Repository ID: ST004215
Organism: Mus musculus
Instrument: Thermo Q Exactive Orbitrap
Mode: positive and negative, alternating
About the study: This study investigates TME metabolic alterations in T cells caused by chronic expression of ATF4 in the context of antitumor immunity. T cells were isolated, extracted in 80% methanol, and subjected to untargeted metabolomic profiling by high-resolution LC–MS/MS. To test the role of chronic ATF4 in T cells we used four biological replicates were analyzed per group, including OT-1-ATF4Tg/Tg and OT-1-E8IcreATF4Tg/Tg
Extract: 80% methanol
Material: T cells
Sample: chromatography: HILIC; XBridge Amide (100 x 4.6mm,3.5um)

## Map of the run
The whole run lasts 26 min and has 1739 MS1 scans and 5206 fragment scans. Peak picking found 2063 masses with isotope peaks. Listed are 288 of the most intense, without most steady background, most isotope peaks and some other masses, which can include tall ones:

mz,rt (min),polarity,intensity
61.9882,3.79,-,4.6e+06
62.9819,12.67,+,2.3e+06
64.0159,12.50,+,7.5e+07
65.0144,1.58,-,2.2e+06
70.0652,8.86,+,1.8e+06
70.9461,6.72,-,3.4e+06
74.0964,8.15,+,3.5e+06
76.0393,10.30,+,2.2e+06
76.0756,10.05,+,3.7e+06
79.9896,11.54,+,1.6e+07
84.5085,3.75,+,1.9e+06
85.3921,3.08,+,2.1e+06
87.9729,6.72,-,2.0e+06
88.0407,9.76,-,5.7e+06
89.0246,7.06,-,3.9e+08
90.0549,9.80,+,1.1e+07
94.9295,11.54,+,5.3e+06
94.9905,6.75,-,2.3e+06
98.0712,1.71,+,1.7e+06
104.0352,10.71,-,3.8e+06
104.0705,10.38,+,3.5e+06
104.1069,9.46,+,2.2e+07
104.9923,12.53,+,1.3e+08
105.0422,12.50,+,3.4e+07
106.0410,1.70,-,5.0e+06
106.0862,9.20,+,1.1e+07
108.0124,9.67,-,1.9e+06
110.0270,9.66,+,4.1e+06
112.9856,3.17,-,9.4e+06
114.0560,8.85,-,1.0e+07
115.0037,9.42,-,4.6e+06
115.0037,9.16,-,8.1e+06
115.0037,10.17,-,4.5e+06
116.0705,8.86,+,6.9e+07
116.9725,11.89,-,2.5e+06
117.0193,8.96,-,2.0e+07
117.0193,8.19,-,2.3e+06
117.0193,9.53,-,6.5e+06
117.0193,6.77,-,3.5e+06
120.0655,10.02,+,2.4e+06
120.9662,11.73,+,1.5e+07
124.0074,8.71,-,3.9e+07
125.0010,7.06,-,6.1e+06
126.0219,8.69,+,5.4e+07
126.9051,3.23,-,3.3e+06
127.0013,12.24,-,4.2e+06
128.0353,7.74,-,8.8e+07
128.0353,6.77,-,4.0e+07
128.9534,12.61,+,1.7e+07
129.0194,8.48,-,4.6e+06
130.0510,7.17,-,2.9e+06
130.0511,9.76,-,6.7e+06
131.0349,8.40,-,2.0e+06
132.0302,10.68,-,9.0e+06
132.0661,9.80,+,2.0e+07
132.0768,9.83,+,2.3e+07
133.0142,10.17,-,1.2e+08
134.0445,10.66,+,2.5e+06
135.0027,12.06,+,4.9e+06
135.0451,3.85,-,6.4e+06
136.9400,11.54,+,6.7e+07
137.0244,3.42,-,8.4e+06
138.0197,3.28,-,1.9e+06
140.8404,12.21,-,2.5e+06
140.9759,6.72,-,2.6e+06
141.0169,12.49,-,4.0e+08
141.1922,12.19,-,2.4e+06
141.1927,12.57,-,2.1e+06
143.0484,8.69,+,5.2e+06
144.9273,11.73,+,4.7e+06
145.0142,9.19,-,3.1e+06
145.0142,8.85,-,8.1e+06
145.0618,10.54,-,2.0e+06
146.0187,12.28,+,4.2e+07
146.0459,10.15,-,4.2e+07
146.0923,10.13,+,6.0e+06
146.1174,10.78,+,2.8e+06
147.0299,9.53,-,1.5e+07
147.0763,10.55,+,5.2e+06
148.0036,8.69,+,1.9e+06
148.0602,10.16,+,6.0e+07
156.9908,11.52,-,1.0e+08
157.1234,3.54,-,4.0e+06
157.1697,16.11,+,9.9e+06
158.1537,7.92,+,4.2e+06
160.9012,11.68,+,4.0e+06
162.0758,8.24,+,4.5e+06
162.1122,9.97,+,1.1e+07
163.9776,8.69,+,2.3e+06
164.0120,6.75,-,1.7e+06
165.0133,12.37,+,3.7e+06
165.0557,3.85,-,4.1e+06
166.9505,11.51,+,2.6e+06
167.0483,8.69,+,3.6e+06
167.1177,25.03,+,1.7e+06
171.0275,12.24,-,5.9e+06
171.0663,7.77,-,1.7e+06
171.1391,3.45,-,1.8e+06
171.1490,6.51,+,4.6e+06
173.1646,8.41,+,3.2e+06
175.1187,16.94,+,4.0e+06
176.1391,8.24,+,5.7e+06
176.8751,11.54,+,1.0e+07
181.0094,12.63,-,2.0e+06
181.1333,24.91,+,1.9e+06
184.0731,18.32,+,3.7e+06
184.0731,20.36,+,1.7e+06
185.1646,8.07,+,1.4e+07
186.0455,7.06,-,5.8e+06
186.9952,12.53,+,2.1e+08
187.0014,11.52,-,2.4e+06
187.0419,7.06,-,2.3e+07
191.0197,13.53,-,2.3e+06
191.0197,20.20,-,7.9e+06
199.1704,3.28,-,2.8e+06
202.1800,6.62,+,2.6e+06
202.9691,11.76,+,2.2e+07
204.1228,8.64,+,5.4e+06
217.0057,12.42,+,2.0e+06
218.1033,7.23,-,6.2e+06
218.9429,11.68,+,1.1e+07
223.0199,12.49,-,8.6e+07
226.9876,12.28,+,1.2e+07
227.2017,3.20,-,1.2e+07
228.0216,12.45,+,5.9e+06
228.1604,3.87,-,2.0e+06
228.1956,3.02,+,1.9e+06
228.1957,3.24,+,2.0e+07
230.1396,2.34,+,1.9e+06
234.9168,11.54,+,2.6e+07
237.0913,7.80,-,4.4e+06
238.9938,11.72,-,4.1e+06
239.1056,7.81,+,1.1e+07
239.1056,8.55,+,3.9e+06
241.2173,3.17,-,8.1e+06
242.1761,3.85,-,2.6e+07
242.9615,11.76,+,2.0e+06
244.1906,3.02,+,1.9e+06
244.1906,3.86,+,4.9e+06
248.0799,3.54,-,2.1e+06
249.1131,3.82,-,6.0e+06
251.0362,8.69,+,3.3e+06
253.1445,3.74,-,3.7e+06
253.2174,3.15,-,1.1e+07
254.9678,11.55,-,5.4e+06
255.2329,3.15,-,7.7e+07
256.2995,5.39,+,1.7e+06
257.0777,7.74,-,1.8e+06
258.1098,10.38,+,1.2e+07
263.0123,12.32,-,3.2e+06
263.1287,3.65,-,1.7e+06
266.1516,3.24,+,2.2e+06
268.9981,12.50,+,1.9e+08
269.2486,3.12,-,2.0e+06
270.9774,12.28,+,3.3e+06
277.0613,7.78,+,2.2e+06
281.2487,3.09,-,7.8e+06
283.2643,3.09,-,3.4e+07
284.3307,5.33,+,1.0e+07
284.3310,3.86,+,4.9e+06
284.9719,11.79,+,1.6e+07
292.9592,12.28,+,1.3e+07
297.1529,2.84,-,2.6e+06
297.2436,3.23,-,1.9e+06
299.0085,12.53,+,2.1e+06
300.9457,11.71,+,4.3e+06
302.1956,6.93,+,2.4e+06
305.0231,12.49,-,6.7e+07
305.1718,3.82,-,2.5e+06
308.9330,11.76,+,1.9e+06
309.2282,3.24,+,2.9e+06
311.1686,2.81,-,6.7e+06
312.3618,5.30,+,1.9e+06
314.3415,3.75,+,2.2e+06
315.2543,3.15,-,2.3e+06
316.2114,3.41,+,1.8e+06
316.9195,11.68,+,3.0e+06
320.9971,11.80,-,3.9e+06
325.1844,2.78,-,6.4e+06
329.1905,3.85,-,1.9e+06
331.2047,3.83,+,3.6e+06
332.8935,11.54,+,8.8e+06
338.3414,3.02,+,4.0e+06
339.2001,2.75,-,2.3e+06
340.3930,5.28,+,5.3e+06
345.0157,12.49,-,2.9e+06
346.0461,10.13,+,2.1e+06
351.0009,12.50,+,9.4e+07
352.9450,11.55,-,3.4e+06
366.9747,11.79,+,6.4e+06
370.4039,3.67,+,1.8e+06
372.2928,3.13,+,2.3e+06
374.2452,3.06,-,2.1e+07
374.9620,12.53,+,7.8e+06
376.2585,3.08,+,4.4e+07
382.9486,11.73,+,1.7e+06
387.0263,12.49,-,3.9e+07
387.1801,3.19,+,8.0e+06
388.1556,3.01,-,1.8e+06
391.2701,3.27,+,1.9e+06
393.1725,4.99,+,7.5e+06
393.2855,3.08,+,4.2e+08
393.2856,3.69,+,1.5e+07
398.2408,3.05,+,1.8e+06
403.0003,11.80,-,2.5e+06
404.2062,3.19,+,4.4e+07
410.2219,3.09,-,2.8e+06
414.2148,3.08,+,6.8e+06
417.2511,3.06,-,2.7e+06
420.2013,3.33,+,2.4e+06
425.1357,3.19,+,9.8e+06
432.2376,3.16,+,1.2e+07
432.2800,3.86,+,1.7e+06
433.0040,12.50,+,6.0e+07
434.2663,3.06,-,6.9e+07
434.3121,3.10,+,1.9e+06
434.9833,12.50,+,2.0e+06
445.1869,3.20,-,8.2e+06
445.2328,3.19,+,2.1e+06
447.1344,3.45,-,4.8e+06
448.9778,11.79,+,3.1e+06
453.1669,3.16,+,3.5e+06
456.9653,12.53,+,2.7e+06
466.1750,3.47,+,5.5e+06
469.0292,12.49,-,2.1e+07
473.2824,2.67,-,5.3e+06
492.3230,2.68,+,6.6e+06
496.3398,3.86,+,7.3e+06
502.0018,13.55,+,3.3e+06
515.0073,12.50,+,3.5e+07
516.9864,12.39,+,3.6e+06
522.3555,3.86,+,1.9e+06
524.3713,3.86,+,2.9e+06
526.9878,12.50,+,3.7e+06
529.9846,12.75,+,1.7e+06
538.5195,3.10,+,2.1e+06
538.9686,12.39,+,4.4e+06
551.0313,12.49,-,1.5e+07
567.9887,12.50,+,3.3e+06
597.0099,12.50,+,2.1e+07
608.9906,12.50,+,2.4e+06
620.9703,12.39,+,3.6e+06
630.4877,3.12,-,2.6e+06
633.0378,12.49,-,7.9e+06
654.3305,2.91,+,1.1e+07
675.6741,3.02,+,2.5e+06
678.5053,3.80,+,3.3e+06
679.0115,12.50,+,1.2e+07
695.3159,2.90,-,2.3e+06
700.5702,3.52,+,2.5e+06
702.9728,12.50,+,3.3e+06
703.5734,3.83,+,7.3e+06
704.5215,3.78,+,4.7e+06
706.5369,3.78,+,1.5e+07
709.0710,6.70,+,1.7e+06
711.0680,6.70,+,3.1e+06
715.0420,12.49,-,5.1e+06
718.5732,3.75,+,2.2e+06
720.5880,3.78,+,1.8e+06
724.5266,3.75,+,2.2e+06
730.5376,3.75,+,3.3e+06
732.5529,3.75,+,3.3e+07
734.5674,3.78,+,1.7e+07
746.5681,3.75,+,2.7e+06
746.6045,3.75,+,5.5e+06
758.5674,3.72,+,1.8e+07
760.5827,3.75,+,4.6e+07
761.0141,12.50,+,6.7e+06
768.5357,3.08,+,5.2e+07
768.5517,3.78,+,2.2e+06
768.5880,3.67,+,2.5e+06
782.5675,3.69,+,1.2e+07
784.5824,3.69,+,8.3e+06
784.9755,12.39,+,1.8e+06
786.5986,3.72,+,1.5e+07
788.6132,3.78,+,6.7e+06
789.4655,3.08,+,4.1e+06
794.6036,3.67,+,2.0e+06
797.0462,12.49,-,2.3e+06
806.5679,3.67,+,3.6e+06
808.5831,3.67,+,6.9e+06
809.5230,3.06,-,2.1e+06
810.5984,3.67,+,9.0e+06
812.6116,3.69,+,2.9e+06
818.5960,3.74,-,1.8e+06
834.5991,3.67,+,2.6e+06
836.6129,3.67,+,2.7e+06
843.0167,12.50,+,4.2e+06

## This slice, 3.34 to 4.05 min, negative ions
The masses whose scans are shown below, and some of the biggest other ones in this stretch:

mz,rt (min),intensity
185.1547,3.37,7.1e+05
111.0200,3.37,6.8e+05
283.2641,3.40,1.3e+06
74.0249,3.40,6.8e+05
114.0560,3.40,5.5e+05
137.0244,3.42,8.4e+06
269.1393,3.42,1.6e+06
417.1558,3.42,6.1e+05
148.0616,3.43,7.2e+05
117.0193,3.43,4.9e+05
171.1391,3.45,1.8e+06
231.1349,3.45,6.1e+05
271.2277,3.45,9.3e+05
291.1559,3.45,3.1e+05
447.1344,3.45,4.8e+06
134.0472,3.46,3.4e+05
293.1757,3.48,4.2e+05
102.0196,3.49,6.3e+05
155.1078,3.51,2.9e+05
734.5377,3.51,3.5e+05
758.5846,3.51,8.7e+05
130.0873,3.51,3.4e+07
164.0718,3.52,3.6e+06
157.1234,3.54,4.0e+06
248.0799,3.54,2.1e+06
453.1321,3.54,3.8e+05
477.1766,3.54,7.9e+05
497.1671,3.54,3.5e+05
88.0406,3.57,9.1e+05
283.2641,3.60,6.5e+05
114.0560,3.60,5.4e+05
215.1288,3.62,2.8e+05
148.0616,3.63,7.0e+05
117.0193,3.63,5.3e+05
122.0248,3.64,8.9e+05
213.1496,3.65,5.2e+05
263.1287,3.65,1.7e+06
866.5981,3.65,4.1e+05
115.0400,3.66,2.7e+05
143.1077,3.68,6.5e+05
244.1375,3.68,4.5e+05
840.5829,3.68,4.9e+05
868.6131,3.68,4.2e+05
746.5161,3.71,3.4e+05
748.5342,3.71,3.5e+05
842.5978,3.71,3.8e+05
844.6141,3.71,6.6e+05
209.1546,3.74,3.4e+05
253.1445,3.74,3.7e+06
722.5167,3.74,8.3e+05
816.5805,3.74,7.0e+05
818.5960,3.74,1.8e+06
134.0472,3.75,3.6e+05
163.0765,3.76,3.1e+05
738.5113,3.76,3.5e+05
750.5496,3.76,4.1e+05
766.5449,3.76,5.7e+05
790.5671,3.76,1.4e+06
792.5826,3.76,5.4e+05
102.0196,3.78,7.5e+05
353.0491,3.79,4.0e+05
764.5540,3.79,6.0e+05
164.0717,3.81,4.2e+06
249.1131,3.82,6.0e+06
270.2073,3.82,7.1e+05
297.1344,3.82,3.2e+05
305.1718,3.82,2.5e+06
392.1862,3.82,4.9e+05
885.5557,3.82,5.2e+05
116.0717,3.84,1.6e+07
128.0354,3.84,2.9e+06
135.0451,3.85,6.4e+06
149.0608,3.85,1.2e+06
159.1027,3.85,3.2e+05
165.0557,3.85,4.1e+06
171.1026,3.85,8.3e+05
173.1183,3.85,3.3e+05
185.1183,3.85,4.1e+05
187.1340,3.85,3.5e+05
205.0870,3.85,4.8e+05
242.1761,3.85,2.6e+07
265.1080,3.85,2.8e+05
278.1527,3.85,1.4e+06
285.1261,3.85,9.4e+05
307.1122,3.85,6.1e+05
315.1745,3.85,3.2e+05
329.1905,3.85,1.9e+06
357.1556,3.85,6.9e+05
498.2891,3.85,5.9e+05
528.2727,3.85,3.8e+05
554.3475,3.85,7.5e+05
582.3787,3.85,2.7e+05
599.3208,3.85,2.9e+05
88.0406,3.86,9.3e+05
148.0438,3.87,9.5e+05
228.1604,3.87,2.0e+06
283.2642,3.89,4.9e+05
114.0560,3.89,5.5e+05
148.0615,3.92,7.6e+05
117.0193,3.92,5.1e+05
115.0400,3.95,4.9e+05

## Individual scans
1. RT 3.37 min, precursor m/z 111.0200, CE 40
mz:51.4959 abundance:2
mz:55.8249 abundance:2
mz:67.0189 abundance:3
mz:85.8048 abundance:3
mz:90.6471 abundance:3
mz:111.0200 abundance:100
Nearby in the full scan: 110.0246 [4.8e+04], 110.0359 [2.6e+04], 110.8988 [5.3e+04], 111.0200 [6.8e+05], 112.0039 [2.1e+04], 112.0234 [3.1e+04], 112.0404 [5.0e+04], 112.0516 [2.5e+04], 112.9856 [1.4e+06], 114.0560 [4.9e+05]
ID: Composition C4H3N2O2-; not identified further. This scan alone may not settle the call.

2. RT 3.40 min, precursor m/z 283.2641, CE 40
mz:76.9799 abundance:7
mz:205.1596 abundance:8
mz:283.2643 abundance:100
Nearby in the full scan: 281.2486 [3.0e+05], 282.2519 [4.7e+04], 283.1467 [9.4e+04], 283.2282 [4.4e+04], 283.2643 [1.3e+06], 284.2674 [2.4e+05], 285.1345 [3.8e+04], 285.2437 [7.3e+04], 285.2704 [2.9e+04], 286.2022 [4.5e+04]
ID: Tentative composition C18H35O2-. This scan alone may not settle the call.

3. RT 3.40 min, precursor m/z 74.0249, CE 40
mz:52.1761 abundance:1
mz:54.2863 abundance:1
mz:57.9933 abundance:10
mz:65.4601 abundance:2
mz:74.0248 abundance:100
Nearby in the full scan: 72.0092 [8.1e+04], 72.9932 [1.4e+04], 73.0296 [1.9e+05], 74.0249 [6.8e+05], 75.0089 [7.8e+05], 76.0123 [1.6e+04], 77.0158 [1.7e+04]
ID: [M-H]- of C2H5NO2, probably Acetohydroxamic acid, CC(=O)NO. This scan alone may not settle the call.
Fragment ions:
74.0248 = C2H4NO2- (precursor)
57.9933 = CNO2-
Chance of each structure for C2H5NO2 [M-H]-:
Acetohydroxamic acid, CC(=O)NO (0.75)
not listed (0.25)

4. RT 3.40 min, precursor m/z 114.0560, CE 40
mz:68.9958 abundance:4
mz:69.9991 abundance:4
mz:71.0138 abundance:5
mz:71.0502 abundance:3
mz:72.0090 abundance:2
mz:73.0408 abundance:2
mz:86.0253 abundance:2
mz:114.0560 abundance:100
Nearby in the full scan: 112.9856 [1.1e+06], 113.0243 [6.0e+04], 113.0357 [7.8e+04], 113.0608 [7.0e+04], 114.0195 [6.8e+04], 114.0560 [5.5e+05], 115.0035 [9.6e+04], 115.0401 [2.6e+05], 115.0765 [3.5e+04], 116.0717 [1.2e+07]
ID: Ion C5H8NO2-, likely [M-H]- of C5H9NO2; structure open.
Fragment ions:
114.0560 = C5H8NO2- (precursor)
86.0253 = C3H4NO2-
72.0090 = C2H2NO2-
71.0502 = C4H7O-
71.0138 = C3H3O2-
Chance of each structure for C5H9NO2 [M-H]-:
4-methylazetidine-2-carboxylic acid, CC1CC(C(=O)O)N1 (0.10)
3-aminocyclobutane-1-carboxylic acid, NC1CC(C(=O)O)C1 (0.09)
Allylglycine, C=CCC(N)C(=O)O (0.04)
not listed (0.77)

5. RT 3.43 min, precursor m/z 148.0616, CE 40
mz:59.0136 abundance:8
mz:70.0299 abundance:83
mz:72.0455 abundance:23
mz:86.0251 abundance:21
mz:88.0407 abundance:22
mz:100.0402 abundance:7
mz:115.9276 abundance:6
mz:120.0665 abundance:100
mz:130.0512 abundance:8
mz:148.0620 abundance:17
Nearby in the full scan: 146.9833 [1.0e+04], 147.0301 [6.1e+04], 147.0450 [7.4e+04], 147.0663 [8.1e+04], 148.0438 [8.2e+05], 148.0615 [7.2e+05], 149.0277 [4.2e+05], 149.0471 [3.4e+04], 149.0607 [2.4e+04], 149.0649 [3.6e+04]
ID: Composition C5H10NO4-; not identified further.
Fragment ions:
148.0620 = C5H10NO4- (precursor)
130.0512 = C5H8NO3-
120.0665 = C4H10NO3-
100.0402 = C4H6NO2-
88.0407 = C3H6NO2-
86.0251 = C3H4NO2-
72.0455 = C3H6NO-
70.0299 = C3H4NO-
59.0136 = C2H3O2-

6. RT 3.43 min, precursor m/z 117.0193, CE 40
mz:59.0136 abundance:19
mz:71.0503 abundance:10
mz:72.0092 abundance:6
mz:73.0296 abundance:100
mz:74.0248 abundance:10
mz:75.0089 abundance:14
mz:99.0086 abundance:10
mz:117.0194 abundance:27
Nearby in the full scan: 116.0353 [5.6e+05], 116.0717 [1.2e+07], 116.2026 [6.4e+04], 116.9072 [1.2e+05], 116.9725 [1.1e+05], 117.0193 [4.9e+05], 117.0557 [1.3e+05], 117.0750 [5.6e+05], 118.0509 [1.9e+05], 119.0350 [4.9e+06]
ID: Composition C4H5O4-; not identified further.
Fragment ions:
117.0194 = C4H5O4- (precursor)
99.0086 = C4H3O3-
75.0089 = C2H3O3-
73.0296 = C3H5O2-
59.0136 = C2H3O2-

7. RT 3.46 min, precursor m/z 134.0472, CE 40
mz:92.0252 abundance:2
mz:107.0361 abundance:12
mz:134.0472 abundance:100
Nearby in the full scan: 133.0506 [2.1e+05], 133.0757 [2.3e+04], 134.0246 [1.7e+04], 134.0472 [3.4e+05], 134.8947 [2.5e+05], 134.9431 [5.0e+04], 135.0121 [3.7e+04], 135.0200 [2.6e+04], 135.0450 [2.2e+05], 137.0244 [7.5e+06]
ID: Composition C5H4N5-; not identified further.
Fragment ions:
134.0472 = C5H4N5- (precursor)
107.0361 = C4H3N4-
92.0252 = C4H2N3-

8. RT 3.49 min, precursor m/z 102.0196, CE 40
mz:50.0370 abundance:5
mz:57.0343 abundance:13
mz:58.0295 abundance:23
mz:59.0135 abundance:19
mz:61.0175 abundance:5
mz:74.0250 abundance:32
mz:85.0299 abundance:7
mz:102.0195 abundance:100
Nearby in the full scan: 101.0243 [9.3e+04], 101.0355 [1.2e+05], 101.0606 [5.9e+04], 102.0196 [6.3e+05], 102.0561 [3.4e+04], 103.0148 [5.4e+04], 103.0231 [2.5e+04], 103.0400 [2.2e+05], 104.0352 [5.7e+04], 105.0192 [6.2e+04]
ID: [M-H]- of C3H5NO3; best candidate, uncertain: N-formylglycine, O=CNCC(=O)O.
Fragment ions:
102.0195 = C3H4NO3- (precursor)
74.0250 = C2H4NO2-
59.0135 = C2H3O2-
58.0295 = C2H4NO-
Chance of each structure for C3H5NO3 [M-H]-:
N-formylglycine, O=CNCC(=O)O (0.69)
not listed (0.31)

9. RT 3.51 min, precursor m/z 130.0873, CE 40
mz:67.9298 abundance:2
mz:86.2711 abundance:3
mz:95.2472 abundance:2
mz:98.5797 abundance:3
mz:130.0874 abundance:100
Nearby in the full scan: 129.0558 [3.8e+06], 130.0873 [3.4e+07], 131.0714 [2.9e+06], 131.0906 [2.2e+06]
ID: Composition C6H12NO2-; not identified further. This scan alone may not settle the call.

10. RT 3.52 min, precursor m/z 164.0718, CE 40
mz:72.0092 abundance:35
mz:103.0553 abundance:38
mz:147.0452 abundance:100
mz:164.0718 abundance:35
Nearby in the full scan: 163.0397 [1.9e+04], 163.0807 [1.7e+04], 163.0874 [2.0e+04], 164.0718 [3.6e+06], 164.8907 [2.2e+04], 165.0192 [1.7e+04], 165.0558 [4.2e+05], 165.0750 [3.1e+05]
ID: [M-H]- of C9H11NO2: Phenylalanine, NC(Cc1ccccc1)C(=O)O, or an isomer much like it.
Fragment ions:
164.0718 = C9H10NO2- (precursor)
147.0452 = C9H7O2-
103.0553 = C8H7-
72.0092 = C2H2NO2-
Chance of each structure for C9H11NO2 [M-H]-:
Phenylalanine, NC(Cc1ccccc1)C(=O)O (0.48)
not listed (0.52)

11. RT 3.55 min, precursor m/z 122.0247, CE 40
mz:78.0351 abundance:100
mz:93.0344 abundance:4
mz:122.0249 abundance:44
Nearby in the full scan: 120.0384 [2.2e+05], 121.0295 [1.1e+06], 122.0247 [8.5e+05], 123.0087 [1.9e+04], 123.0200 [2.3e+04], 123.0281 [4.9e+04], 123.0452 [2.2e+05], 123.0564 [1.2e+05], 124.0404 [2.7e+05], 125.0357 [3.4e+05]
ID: Ion C6H4NO2-, likely [M-H]- of C6H5NO2; structure open.
Fragment ions:
122.0249 = C6H4NO2- (precursor)
78.0351 = C5H4N-
Chance of each structure for C6H5NO2 [M-H]-:
nicotinic acid, O=C(O)c1cccnc1 (0.18)
Isonicotinic acid, O=C(O)c1ccncc1 (0.06)
3,4-didehydro-1,2-dihydropyridine-6-carboxylic acid, O=C(O)C1=CC#CCN1 (0.04)
not listed (0.72)

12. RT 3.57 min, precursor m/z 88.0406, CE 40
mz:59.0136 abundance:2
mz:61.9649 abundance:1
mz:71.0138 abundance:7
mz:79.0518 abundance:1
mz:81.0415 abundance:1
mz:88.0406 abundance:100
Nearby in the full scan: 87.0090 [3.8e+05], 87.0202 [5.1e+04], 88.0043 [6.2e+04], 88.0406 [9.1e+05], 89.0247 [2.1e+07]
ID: Ion C3H6NO2-, likely [M-H]- of C3H7NO2; structure open.
Fragment ions:
88.0406 = C3H6NO2- (precursor)
71.0138 = C3H3O2-
59.0136 = C2H3O2-
Chance of each structure for C3H7NO2 [M-H]-:
beta-Alanine, NCCC(=O)O (0.48)
not listed (0.52)

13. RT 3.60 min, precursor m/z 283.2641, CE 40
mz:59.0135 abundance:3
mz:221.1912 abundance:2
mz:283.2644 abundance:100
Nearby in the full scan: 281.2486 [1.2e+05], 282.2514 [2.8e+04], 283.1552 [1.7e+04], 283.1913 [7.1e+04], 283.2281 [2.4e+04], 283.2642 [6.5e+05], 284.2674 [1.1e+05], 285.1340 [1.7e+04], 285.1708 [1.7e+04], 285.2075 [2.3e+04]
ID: Composition C18H35O2-; not identified further. This scan alone may not settle the call.
Fragment ions:
283.2644 = C18H35O2- (precursor)
221.1912 = C15H25O-
59.0135 = C2H3O2-
Chance of each structure for C18H36O2 [M-H]-:
Palmityl acetate, CCCCCCCCCCCCCCCCOC(C)=O (0.29)
not listed (0.71)

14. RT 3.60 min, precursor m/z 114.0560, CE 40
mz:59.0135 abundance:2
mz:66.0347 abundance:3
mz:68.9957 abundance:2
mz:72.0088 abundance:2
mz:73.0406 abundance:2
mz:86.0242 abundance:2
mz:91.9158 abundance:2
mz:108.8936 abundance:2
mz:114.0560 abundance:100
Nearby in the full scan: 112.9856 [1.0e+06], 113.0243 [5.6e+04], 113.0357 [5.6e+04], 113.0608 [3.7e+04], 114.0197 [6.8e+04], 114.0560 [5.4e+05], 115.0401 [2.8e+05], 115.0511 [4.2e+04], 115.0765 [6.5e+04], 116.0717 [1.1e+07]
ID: Ion C5H8NO2-, likely [M-H]- of C5H9NO2; structure open.
Fragment ions:
114.0560 = C5H8NO2- (precursor)
86.0242 = C3H4NO2-
72.0088 = C2H2NO2-
66.0347 = C4H4N-
59.0135 = C2H3O2-
Chance of each structure for C5H9NO2 [M-H]-:
N-Allylglycine, C=CCNCC(=O)O (0.12)
not listed (0.88)

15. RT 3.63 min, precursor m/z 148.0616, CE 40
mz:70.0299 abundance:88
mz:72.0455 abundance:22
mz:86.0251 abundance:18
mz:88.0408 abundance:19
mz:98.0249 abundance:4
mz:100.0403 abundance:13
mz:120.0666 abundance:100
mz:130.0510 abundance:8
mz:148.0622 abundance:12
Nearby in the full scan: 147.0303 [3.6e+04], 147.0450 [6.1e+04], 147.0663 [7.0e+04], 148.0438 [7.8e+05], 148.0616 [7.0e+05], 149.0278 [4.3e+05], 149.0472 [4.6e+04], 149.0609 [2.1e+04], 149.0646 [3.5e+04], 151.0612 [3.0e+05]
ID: Composition C5H10NO4-; not identified further.
Fragment ions:
148.0622 = C5H10NO4- (precursor)
130.0510 = C5H8NO3-
120.0666 = C4H10NO3-
100.0403 = C4H6NO2-
98.0249 = C4H4NO2-
88.0408 = C3H6NO2-
86.0251 = C3H4NO2-
72.0455 = C3H6NO-
70.0299 = C3H4NO-

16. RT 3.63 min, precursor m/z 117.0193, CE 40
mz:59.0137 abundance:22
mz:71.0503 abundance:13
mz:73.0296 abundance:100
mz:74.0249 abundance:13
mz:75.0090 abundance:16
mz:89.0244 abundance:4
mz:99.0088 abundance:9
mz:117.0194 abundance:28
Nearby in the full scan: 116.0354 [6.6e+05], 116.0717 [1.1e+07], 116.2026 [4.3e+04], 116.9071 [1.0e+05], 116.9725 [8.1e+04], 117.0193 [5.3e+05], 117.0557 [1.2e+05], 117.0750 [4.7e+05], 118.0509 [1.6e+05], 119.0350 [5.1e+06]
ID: Ion C4H5O4-, likely [M-H]- of C4H6O4; structure open.
Fragment ions:
117.0194 = C4H5O4- (precursor)
99.0088 = C4H3O3-
89.0244 = C3H5O3-
75.0090 = C2H3O3-
73.0296 = C3H5O2-
59.0137 = C2H3O2-
Chance of each structure for C4H6O4 [M-H]-:
Succinic acid, O=C(O)CCC(=O)O (0.36)
not listed (0.64)

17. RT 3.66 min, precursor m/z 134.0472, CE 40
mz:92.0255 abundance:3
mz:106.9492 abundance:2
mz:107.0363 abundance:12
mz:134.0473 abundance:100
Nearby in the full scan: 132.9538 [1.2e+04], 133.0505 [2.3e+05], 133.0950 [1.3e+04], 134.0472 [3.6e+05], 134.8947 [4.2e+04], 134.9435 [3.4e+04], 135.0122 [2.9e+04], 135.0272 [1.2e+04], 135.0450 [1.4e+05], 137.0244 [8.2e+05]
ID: Composition C5H4N5-; not identified further.
Fragment ions:
134.0473 = C5H4N5- (precursor)
107.0363 = C4H3N4-
92.0255 = C4H2N3-

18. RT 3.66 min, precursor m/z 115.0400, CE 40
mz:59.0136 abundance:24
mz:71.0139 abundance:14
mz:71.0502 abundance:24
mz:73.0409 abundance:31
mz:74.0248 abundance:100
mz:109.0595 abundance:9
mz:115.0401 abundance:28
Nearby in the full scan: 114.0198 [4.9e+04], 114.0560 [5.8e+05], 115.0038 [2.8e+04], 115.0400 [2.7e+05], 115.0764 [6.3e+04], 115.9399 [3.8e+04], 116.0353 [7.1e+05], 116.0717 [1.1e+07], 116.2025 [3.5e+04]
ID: Composition C5H7O3-; not identified further. Some main peaks are unassigned, so the spectrum may be mixed.

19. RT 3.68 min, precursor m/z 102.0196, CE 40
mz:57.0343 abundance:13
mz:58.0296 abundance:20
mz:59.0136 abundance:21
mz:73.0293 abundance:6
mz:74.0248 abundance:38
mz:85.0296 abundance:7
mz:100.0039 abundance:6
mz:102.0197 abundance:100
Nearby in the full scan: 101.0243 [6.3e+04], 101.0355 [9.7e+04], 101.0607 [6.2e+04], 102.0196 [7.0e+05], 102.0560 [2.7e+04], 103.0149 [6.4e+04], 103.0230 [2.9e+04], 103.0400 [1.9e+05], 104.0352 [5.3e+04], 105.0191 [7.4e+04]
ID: [M-H]- of C3H5NO3; best candidate, uncertain: N-formylglycine, O=CNCC(=O)O. Likely class: Carboxylic acids and derivatives.
Fragment ions:
102.0197 = C3H4NO3- (precursor)
74.0248 = C2H4NO2-
59.0136 = C2H3O2-
58.0296 = C2H4NO-
Chance of each structure for C3H5NO3 [M-H]-:
N-formylglycine, O=CNCC(=O)O (0.70)
not listed (0.30)

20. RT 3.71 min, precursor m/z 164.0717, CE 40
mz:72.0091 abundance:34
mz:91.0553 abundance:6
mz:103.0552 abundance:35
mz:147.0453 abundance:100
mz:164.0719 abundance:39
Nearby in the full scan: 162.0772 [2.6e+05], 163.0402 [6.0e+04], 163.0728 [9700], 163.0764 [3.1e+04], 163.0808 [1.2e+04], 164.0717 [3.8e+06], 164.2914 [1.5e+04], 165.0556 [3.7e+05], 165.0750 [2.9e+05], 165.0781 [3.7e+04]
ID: [M-H]- of C9H11NO2: Phenylalanine, NC(Cc1ccccc1)C(=O)O, or an isomer much like it. Likely class: Carboxylic acids and derivatives.
Fragment ions:
164.0719 = C9H10NO2- (precursor)
147.0453 = C9H7O2-
103.0552 = C8H7-
91.0553 = C7H7-
72.0091 = C2H2NO2-
Chance of each structure for C9H11NO2 [M-H]-:
Phenylalanine, NC(Cc1ccccc1)C(=O)O (0.48)
not listed (0.52)

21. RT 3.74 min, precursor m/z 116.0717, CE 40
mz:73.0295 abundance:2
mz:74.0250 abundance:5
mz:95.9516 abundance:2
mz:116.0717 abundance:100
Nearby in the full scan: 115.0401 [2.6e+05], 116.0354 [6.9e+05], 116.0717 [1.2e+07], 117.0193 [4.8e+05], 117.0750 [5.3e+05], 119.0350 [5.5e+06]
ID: Composition C5H10NO2-; not identified further.
Fragment ions:
116.0717 = C5H10NO2- (precursor)
74.0250 = C2H4NO2-
73.0295 = C3H5O2-

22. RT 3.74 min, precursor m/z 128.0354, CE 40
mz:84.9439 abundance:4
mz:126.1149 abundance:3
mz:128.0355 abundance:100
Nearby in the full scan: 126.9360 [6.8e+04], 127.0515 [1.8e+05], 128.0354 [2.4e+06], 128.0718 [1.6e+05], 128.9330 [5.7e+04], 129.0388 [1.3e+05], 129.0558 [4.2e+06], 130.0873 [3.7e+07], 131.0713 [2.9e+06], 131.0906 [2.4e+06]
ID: Tentative composition C5H6NO3-. This scan alone may not settle the call.

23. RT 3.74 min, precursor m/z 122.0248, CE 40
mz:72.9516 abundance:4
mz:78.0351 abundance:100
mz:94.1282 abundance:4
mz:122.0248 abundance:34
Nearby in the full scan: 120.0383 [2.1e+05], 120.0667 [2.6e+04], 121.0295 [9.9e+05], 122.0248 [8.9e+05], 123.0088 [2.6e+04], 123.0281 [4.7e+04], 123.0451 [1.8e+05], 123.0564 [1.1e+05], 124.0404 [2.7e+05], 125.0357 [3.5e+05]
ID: [M-H]- of C6H5NO2; best candidate, uncertain: nicotinic acid, O=C(O)c1cccnc1.
Fragment ions:
122.0248 = C6H4NO2- (precursor)
78.0351 = C5H4N-
Chance of each structure for C6H5NO2 [M-H]-:
nicotinic acid, O=C(O)c1cccnc1 (0.52)
Isonicotinic acid, O=C(O)c1ccncc1 (0.04)
not listed (0.44)

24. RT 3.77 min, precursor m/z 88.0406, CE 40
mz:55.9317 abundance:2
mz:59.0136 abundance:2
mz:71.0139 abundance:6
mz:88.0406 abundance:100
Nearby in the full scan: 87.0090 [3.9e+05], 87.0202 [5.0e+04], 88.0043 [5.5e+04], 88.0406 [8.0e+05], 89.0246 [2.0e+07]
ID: Tentative composition C3H6NO2-.
Fragment ions:
88.0406 = C3H6NO2- (precursor)
71.0139 = C3H3O2-
59.0136 = C2H3O2-

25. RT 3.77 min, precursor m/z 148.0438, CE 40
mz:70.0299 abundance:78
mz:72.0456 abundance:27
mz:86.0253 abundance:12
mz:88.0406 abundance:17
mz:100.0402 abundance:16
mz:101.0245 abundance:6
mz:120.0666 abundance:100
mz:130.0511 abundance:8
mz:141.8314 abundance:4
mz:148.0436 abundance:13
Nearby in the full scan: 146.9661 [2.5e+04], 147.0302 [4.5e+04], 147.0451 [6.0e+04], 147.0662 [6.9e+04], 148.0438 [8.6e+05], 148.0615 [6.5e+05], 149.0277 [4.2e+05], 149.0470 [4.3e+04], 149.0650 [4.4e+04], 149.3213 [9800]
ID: Composition C5H10NO2S-; not identified further.
Fragment ions:
148.0436 = C5H10NO2S- (precursor)
100.0402 = C4H6NO2-
88.0406 = C3H6NO2-
86.0253 = C3H4NO2-
72.0456 = C3H6NO-
70.0299 = C3H4NO-

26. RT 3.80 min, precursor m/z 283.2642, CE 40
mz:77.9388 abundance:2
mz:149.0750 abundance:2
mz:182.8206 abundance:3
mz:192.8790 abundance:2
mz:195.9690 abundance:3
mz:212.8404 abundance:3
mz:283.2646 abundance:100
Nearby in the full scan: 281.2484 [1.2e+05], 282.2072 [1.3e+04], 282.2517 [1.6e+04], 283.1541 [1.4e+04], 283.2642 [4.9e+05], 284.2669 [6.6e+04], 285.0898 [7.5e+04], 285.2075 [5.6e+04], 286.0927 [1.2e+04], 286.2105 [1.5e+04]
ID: Tentative composition C18H35O2-. This scan alone may not settle the call.

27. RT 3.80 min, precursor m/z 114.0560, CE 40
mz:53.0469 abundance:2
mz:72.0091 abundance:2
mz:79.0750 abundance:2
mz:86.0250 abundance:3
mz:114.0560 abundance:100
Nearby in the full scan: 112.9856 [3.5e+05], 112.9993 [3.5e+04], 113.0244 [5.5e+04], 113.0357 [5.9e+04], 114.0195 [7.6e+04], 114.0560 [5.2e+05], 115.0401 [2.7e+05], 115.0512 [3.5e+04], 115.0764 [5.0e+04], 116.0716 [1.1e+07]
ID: Ion C5H8NO2-, likely [M-H]- of C5H9NO2; structure open.
Fragment ions:
114.0560 = C5H8NO2- (precursor)
86.0250 = C3H4NO2-
72.0091 = C2H2NO2-

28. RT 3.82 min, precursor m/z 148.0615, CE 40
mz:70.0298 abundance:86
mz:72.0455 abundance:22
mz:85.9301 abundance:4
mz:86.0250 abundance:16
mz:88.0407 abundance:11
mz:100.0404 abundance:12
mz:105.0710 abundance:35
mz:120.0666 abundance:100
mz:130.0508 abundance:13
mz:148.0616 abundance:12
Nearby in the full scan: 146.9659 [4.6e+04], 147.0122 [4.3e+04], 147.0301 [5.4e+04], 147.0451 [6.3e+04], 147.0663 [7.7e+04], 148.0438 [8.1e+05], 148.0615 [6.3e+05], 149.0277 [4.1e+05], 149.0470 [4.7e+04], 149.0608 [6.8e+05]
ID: Composition C5H10NO4-; not identified further.
Fragment ions:
148.0616 = C5H10NO4- (precursor)
130.0508 = C5H8NO3-
120.0666 = C4H10NO3-
100.0404 = C4H6NO2-
88.0407 = C3H6NO2-
86.0250 = C3H4NO2-
72.0455 = C3H6NO-
70.0298 = C3H4NO-

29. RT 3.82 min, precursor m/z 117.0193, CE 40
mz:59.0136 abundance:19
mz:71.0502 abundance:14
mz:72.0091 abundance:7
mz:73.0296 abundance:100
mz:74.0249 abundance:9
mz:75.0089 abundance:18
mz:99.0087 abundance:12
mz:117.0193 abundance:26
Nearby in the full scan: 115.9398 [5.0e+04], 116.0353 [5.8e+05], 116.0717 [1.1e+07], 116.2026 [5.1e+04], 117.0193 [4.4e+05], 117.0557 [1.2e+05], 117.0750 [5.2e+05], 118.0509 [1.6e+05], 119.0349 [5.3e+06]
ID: Composition C4H5O4-; not identified further.
Fragment ions:
117.0193 = C4H5O4- (precursor)
99.0087 = C4H3O3-
75.0089 = C2H3O3-
73.0296 = C3H5O2-
59.0136 = C2H3O2-

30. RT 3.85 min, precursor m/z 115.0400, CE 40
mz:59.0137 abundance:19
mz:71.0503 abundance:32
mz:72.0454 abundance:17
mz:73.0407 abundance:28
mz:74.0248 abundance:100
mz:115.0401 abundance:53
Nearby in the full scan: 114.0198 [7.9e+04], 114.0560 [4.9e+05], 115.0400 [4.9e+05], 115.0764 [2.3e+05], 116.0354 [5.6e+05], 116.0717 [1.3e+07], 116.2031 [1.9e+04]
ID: Composition C5H7O3-; not identified further.

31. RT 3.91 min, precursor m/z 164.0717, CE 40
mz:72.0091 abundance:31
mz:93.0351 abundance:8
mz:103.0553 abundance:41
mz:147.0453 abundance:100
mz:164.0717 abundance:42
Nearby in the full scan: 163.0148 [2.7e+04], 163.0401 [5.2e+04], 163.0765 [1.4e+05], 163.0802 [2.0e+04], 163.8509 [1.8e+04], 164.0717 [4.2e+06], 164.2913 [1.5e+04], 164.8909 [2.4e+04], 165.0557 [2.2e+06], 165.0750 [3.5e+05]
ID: [M-H]- of C9H11NO2: Phenylalanine, NC(Cc1ccccc1)C(=O)O, or an isomer much like it. Likely class: Carboxylic acids and derivatives.
Fragment ions:
164.0717 = C9H10NO2- (precursor)
147.0453 = C9H7O2-
103.0553 = C8H7-
93.0351 = C6H5O-
72.0091 = C2H2NO2-
Chance of each structure for C9H11NO2 [M-H]-:
Phenylalanine, NC(Cc1ccccc1)C(=O)O (0.47)
not listed (0.53)

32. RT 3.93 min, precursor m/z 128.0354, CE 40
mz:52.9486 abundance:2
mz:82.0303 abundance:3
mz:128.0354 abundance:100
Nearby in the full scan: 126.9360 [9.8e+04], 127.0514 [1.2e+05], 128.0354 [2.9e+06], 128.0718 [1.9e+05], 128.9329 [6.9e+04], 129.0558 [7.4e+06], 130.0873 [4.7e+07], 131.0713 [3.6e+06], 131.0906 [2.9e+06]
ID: Tentative composition C5H6NO3-. This scan alone may not settle the call.
Fragment ions:
128.0354 = C5H6NO3- (precursor)
82.0303 = C4H4NO-

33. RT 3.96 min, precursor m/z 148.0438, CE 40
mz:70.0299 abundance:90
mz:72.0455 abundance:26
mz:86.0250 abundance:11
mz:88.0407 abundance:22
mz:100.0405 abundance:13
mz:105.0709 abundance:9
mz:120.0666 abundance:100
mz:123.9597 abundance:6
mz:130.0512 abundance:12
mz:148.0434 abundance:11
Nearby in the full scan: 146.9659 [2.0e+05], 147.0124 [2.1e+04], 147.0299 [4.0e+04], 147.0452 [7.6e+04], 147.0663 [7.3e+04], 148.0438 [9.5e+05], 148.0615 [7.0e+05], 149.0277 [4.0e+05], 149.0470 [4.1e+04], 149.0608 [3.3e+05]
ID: Composition C5H10NO2S-; not identified further.
Fragment ions:
148.0434 = C5H10NO2S- (precursor)
100.0405 = C4H6NO2-
88.0407 = C3H6NO2-
86.0250 = C3H4NO2-
72.0455 = C3H6NO-
70.0299 = C3H4NO-

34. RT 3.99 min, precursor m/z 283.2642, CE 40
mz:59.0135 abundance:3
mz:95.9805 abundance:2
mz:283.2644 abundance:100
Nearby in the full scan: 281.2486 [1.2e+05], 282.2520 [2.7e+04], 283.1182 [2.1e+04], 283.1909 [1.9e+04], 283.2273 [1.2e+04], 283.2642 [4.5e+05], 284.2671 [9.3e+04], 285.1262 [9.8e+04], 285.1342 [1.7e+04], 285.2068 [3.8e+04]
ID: Ion C18H35O2-, likely [M-H]- of C18H36O2; structure open. This scan alone may not settle the call.
Fragment ions:
283.2644 = C18H35O2- (precursor)
59.0135 = C2H3O2-
Chance of each structure for C18H36O2 [M-H]-:
Palmityl acetate, CCCCCCCCCCCCCCCCOC(C)=O (0.28)
not listed (0.72)

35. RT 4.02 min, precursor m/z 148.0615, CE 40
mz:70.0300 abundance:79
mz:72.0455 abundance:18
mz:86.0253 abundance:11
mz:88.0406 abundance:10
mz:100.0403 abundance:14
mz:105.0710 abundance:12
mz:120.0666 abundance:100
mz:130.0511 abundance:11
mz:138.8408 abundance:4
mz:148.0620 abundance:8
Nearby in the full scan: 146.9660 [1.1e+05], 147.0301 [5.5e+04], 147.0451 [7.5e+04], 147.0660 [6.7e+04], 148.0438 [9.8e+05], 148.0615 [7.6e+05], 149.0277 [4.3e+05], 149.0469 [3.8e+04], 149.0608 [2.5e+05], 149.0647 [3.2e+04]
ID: Composition C5H10NO4-; not identified further.
Fragment ions:
148.0620 = C5H10NO4- (precursor)
130.0511 = C5H8NO3-
120.0666 = C4H10NO3-
100.0403 = C4H6NO2-
88.0406 = C3H6NO2-
86.0253 = C3H4NO2-
72.0455 = C3H6NO-
70.0300 = C3H4NO-

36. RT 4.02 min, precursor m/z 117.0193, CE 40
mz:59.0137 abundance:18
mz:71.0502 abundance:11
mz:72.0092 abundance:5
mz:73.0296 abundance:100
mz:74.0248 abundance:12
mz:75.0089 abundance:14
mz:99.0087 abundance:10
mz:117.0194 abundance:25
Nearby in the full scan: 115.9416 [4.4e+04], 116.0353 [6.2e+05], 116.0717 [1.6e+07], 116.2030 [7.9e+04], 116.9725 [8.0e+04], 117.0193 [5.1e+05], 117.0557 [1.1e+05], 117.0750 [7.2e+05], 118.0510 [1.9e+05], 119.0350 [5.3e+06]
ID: Composition C4H5O4-; not identified further.
Fragment ions:
117.0194 = C4H5O4- (precursor)
99.0087 = C4H3O3-
75.0089 = C2H3O3-
73.0296 = C3H5O2-
59.0137 = C2H3O2-

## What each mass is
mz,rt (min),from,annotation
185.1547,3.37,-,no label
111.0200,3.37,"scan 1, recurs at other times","probably C4H3N2O2- (perhaps background, or a peak's tail)"
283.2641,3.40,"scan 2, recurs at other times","tentatively C18H35O2- (perhaps background, or a peak's tail)"
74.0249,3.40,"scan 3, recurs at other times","likely Acetohydroxamic acid, C2H5NO2 [M-H]- (perhaps background, or a peak's tail)"
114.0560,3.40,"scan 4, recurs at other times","probably C5H9NO2 [M-H]- (perhaps background, or a peak's tail)"
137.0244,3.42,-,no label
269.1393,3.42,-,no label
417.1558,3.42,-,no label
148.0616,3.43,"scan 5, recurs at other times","C5H10NO4- (perhaps background, or a peak's tail)"
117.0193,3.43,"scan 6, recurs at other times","C4H5O4- (perhaps background, or a peak's tail)"
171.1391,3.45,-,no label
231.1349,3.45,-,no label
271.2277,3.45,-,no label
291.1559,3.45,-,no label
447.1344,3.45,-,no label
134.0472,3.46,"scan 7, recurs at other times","C5H4N5- (perhaps background, or a peak's tail)"
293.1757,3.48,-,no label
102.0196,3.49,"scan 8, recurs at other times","tentatively N-formylglycine, C3H5NO3 [M-H]- (perhaps background, or a peak's tail)"
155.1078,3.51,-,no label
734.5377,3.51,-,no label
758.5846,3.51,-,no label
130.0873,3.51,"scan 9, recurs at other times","probably C6H12NO2- (perhaps background, or a peak's tail)"
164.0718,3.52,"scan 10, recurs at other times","Phenylalanine or an isomer, C9H11NO2 [M-H]- (perhaps background, or a peak's tail)"
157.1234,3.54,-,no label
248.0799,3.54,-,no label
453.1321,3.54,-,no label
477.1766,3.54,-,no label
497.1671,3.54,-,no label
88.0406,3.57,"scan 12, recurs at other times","probably C3H7NO2 [M-H]- (perhaps background, or a peak's tail)"
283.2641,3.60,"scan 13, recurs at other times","probably C18H35O2- (perhaps background, or a peak's tail)"
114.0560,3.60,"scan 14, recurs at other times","probably C5H9NO2 [M-H]- (perhaps background, or a peak's tail)"
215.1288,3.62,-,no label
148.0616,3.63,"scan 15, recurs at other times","C5H10NO4- (perhaps background, or a peak's tail)"
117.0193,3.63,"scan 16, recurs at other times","probably C4H6O4 [M-H]- (perhaps background, or a peak's tail)"
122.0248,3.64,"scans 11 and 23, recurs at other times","tentatively nicotinic acid, C6H5NO2 [M-H]- (perhaps background, or a peak's tail)"
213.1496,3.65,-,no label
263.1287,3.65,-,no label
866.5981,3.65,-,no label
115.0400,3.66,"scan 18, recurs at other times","probably C5H7O3- (the spectrum may be mixed) (perhaps background, or a peak's tail)"
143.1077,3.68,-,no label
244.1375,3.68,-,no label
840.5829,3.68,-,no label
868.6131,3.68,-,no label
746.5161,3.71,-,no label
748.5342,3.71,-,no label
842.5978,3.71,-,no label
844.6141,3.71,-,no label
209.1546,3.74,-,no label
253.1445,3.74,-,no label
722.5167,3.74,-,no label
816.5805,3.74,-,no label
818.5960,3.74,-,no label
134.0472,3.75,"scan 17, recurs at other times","C5H4N5- (perhaps background, or a peak's tail)"
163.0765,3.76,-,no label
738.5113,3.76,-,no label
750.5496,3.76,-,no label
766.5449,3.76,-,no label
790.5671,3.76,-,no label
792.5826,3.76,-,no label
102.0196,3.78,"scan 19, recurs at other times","tentatively N-formylglycine, C3H5NO3 [M-H]- (perhaps background, or a peak's tail)"
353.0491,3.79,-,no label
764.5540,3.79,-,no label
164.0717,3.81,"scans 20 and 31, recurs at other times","Phenylalanine or an isomer, C9H11NO2 [M-H]- (perhaps background, or a peak's tail)"
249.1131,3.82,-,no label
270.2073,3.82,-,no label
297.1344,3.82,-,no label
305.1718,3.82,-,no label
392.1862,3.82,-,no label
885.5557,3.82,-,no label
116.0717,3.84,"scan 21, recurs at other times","C5H10NO2- (perhaps background, or a peak's tail)"
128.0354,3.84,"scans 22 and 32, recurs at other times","tentatively C5H6NO3- (perhaps background, or a peak's tail)"
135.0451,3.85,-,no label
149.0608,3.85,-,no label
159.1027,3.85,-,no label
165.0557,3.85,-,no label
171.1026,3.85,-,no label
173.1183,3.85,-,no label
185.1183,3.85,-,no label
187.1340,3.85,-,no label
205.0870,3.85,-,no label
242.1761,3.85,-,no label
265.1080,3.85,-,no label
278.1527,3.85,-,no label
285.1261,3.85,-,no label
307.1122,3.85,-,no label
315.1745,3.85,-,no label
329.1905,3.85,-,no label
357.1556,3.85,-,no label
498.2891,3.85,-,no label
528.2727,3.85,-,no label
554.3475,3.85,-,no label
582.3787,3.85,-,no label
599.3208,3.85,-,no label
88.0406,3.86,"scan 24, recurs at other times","tentatively C3H6NO2- (perhaps background, or a peak's tail)"
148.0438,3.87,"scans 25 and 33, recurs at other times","C5H10NO2S- (perhaps background, or a peak's tail)"
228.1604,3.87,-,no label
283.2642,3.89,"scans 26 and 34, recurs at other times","probably C18H36O2 [M-H]- (perhaps background, or a peak's tail)"
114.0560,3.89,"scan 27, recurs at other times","probably C5H9NO2 [M-H]- (perhaps background, or a peak's tail)"
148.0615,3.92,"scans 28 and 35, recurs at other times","C5H10NO4- (perhaps background, or a peak's tail)"
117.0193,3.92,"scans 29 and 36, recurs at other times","C4H5O4- (perhaps background, or a peak's tail)"
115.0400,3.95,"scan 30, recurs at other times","probably C5H7O3- (perhaps background, or a peak's tail)"